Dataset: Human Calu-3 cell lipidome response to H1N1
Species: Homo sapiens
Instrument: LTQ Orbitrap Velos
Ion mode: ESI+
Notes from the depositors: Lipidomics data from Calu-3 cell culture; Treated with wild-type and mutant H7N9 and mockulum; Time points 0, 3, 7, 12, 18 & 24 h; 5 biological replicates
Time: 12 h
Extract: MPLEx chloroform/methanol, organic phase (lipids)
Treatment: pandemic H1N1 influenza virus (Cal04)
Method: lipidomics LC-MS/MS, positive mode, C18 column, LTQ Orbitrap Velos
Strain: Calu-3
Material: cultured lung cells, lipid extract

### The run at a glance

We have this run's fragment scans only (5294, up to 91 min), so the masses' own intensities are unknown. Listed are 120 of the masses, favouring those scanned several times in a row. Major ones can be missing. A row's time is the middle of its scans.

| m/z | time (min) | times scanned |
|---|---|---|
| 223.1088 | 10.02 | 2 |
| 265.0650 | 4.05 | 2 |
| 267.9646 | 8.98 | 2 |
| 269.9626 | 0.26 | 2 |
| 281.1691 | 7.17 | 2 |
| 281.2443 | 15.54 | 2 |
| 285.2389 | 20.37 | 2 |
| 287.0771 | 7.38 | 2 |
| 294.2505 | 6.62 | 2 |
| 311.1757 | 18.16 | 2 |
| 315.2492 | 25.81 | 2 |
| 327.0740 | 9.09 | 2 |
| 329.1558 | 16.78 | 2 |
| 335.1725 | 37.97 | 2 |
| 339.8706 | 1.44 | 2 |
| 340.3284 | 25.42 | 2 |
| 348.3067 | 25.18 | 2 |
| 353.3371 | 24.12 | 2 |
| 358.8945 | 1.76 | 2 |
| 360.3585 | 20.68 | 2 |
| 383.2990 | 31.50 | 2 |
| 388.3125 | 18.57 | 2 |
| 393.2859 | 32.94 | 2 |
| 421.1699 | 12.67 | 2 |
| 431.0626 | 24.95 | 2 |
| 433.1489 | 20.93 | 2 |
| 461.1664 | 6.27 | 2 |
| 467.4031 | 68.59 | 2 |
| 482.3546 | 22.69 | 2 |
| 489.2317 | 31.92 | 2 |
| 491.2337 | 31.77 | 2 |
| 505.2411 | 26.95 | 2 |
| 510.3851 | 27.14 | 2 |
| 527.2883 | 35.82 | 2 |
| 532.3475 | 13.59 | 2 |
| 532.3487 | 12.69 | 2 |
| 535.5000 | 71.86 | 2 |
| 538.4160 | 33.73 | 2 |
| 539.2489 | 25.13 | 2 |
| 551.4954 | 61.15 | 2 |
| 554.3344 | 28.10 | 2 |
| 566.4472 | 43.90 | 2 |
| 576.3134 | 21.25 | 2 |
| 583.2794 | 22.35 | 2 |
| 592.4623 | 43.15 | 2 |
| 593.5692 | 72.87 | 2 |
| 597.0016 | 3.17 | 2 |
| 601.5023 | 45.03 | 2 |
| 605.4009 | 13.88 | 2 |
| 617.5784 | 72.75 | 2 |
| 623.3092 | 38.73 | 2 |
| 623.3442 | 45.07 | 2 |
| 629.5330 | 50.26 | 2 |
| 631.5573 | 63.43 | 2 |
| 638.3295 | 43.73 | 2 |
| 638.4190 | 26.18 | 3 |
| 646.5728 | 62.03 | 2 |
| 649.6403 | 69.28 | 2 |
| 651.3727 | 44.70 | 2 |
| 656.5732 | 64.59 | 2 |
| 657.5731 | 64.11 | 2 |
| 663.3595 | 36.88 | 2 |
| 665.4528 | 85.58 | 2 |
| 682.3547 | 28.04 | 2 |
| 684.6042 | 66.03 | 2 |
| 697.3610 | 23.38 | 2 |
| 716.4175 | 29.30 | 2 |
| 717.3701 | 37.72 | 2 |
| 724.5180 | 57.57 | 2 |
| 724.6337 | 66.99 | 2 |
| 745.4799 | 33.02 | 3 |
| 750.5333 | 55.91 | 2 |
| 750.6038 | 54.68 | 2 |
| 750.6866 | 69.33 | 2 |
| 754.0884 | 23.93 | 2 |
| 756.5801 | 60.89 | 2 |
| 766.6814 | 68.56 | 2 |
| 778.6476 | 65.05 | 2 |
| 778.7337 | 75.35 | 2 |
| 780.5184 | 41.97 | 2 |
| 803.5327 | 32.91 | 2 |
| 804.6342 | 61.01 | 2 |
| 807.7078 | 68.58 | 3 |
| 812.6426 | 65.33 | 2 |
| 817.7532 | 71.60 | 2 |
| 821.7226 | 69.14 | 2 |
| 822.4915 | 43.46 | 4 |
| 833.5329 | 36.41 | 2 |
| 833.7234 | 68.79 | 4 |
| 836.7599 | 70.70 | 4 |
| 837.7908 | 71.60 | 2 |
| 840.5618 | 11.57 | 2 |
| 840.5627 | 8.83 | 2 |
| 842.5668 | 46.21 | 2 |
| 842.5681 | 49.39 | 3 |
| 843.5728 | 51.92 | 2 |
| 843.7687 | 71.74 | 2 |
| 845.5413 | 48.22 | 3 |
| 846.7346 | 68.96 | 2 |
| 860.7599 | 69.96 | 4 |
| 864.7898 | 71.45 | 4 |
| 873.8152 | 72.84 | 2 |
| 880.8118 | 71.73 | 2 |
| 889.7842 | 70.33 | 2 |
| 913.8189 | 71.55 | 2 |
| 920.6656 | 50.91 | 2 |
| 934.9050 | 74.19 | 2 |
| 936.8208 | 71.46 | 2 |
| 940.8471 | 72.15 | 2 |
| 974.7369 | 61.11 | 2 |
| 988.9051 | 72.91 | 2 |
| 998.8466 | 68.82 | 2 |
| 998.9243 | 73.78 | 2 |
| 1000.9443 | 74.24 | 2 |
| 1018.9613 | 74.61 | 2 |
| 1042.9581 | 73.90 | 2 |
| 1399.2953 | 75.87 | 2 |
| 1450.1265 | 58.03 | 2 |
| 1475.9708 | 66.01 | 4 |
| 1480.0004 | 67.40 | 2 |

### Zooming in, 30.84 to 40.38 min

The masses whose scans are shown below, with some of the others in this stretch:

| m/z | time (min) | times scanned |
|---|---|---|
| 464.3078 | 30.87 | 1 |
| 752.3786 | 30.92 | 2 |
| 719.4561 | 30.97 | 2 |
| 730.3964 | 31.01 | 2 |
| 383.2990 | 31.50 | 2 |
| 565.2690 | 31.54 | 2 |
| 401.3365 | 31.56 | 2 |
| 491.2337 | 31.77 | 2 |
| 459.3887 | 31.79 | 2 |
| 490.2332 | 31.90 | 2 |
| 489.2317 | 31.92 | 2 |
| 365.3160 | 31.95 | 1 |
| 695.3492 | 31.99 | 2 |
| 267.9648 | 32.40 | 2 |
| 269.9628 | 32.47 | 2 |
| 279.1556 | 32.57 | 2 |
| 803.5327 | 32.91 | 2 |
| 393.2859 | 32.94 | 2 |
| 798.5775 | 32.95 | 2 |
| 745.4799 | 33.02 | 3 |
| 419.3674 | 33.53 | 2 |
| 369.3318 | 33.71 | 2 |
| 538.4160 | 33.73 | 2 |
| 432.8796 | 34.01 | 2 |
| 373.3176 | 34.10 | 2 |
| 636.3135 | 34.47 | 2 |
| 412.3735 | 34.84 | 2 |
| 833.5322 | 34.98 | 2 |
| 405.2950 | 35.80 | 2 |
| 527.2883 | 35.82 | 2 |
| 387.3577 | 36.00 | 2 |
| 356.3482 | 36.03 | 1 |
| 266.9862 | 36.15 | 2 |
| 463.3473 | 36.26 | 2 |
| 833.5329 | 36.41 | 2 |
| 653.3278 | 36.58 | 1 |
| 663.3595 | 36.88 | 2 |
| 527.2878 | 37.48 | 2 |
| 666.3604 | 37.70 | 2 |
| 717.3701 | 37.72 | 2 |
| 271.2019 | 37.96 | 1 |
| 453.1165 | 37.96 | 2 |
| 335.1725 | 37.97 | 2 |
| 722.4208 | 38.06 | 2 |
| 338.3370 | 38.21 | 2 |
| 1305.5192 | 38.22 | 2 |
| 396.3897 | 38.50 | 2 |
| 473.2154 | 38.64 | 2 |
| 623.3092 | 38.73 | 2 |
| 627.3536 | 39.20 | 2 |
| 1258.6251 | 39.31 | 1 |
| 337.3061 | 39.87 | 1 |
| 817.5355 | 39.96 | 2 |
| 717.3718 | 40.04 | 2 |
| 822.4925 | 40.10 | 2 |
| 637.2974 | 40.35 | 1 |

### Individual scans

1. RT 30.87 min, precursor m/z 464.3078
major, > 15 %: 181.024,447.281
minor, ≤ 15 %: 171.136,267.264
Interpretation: Ion formula probably C20H42N5O7+. (p = 0.51).
Annotated peaks:
  181.024: C7H5N2O4+
  447.281: C20H39N4O7+ (NH3 lost)

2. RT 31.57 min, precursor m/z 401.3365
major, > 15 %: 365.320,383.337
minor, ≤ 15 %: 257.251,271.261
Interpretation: Ion formula probably C22H45N2O4+. A better scan would help confirm this. Much of the strong signal is not assigned to this ion.

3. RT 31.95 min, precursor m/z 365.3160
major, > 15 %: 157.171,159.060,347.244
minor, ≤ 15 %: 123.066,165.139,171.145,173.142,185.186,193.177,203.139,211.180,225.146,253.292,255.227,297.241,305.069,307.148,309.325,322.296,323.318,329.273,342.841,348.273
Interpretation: Ion formula probably C22H41N2O2+.

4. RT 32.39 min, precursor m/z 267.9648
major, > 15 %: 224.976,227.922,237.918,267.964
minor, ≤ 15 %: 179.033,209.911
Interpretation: Reads as inorganic or metal-containing ion. (p = 0.80)

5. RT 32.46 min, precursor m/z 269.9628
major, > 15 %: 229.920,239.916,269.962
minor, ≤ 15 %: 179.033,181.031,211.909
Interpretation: Reads as inorganic or metal-containing ion. (p = 0.80)

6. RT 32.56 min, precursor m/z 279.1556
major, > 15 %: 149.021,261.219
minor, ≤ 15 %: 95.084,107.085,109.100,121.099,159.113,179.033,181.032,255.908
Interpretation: Small ions: 159.113 C7H15N2O2+, 107.085 C8H11+.

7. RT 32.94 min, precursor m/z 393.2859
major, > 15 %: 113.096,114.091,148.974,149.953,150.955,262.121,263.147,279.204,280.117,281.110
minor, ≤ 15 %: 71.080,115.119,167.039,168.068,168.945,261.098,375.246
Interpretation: Small ions: 114.091 C6H12NO+, 113.096 C7H13O+.

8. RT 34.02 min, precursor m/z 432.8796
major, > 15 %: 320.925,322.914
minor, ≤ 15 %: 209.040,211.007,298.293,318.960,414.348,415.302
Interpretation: Reads as inorganic or metal-containing ion. A better scan would help confirm this. (p = 0.75)

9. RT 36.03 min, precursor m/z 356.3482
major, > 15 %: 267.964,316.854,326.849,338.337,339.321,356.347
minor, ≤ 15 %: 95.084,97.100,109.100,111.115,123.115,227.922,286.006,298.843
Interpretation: Mass differences fit NH3 to 339.321, H2O to 338.337.

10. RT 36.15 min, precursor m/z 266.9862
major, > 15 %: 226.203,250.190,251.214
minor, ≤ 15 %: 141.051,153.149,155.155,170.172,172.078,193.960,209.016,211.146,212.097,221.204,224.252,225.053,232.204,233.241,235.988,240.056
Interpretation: Reads as inorganic or metal-containing ion. A better scan would help confirm this. (p = 0.78)

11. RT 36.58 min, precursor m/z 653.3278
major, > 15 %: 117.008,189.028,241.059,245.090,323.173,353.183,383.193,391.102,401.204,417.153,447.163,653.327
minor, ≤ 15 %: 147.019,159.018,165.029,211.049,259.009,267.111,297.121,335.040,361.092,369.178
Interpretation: Candidate ion formulas, none certain: C32H49N2O12+ 0.09.

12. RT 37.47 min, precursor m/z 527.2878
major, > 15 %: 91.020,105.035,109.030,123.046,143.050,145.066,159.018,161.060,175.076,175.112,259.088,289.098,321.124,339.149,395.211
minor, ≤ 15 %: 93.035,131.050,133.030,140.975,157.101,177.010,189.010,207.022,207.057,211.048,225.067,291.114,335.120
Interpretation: Ion formula probably C28H39N4O6+. A better scan would help confirm this. (p = 0.68).
Annotated peaks:
  145.066: C10H9O+
  157.101: C12H13+
  161.060: C10H9O2+
  175.076: C11H11O2+
  175.112: C12H15O+
  225.067: C13H9N2O2+
  259.088: C17H11N2O+
  289.098: C18H13N2O2+
  291.114: C18H15N2O2+
  321.124: C19H17N2O3+
  395.211: C27H27N2O+

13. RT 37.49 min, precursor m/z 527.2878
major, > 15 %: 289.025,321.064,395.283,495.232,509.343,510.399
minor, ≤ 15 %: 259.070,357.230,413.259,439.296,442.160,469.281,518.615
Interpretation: Ion formula probably C28H39N4O6+. A better scan would help confirm this.

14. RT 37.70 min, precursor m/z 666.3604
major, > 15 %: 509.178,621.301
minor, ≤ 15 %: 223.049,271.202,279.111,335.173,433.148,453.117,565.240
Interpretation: Mass differences fit C2H7N to 621.301. Candidate ion formulas, none certain: C36H53NNaO9+ 0.17.

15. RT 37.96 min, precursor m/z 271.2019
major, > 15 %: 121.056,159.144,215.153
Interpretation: Candidate ion formulas, none certain: C14H27N2O3+ 0.13.

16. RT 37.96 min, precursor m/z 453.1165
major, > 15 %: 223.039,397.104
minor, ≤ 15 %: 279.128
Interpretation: Ion formula probably C22H22NaO9+. A better scan would help confirm this. Much of the strong signal is not assigned to this ion.

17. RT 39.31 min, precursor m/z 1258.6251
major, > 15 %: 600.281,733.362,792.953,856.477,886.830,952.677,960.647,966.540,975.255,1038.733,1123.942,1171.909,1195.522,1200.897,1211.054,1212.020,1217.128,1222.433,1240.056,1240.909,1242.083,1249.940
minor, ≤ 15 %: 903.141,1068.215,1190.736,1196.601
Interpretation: Ion formula probably C56H88N15O16S+. Much of the strong signal is not assigned to this ion.

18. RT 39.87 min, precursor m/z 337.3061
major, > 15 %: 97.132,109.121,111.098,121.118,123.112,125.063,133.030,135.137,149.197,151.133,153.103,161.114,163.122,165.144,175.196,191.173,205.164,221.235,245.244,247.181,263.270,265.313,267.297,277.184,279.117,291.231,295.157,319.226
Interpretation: Unassigned.

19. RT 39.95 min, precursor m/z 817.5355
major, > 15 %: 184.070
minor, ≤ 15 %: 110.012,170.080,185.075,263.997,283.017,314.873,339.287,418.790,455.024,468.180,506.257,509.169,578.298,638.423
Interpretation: Ion formula probably C42H78N2O11P+.

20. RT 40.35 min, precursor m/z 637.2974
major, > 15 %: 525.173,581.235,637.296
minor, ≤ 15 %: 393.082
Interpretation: Mass differences fit C4H8 to 581.235. Candidate ion formulas, none certain: C31H45N2O12+ 0.19; C34H46NaO10+ 0.17.

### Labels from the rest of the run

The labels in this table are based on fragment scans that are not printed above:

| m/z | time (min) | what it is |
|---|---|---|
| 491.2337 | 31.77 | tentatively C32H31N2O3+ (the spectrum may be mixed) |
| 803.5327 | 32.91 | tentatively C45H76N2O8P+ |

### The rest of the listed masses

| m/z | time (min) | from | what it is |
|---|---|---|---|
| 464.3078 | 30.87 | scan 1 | tentatively C20H42N5O7+ |
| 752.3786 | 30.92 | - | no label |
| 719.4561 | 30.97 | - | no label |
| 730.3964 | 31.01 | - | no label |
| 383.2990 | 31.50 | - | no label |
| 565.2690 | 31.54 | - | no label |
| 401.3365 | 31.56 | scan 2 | tentatively C22H45N2O4+ (the spectrum may be mixed) |
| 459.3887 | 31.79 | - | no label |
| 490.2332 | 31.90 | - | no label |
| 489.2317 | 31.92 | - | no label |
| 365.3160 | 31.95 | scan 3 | tentatively C22H41N2O2+ |
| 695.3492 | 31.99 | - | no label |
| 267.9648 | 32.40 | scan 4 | probably an inorganic or metal-containing ion |
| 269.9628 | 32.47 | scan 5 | probably an inorganic or metal-containing ion |
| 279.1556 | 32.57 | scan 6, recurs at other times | no label (perhaps background, or a peak's tail) |
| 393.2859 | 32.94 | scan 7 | no label |
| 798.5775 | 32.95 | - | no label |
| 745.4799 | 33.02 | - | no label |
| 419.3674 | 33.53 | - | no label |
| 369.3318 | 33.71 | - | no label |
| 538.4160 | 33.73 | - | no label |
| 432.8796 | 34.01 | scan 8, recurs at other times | probably an inorganic or metal-containing ion (perhaps background, or a peak's tail) |
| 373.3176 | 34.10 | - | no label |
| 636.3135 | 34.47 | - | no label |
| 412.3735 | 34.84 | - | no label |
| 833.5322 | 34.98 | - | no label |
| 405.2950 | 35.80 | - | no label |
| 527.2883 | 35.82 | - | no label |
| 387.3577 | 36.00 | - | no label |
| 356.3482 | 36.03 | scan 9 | no label |
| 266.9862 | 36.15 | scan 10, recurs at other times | probably an inorganic or metal-containing ion (perhaps background, or a peak's tail) |
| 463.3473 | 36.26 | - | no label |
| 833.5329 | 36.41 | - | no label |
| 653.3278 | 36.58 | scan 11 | no label |
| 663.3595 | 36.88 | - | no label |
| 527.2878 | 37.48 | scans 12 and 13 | tentatively C28H39N4O6+ |
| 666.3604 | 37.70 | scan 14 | no label |
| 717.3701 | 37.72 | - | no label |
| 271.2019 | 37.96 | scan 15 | no label |
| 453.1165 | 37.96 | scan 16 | tentatively C22H22NaO9+ (the spectrum may be mixed) |
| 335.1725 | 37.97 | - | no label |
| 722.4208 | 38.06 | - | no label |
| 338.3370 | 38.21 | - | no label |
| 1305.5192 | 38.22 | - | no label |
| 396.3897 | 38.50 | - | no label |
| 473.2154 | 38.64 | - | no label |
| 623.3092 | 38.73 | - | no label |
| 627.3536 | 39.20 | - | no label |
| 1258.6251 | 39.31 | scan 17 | tentatively C56H88N15O16S+ (the spectrum may be mixed) |
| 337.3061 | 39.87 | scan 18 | no label |
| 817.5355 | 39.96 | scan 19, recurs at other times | tentatively C42H78N2O11P+ (perhaps background, or a peak's tail) |
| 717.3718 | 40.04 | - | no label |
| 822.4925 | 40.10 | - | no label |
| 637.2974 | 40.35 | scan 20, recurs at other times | no label (perhaps background, or a peak's tail) |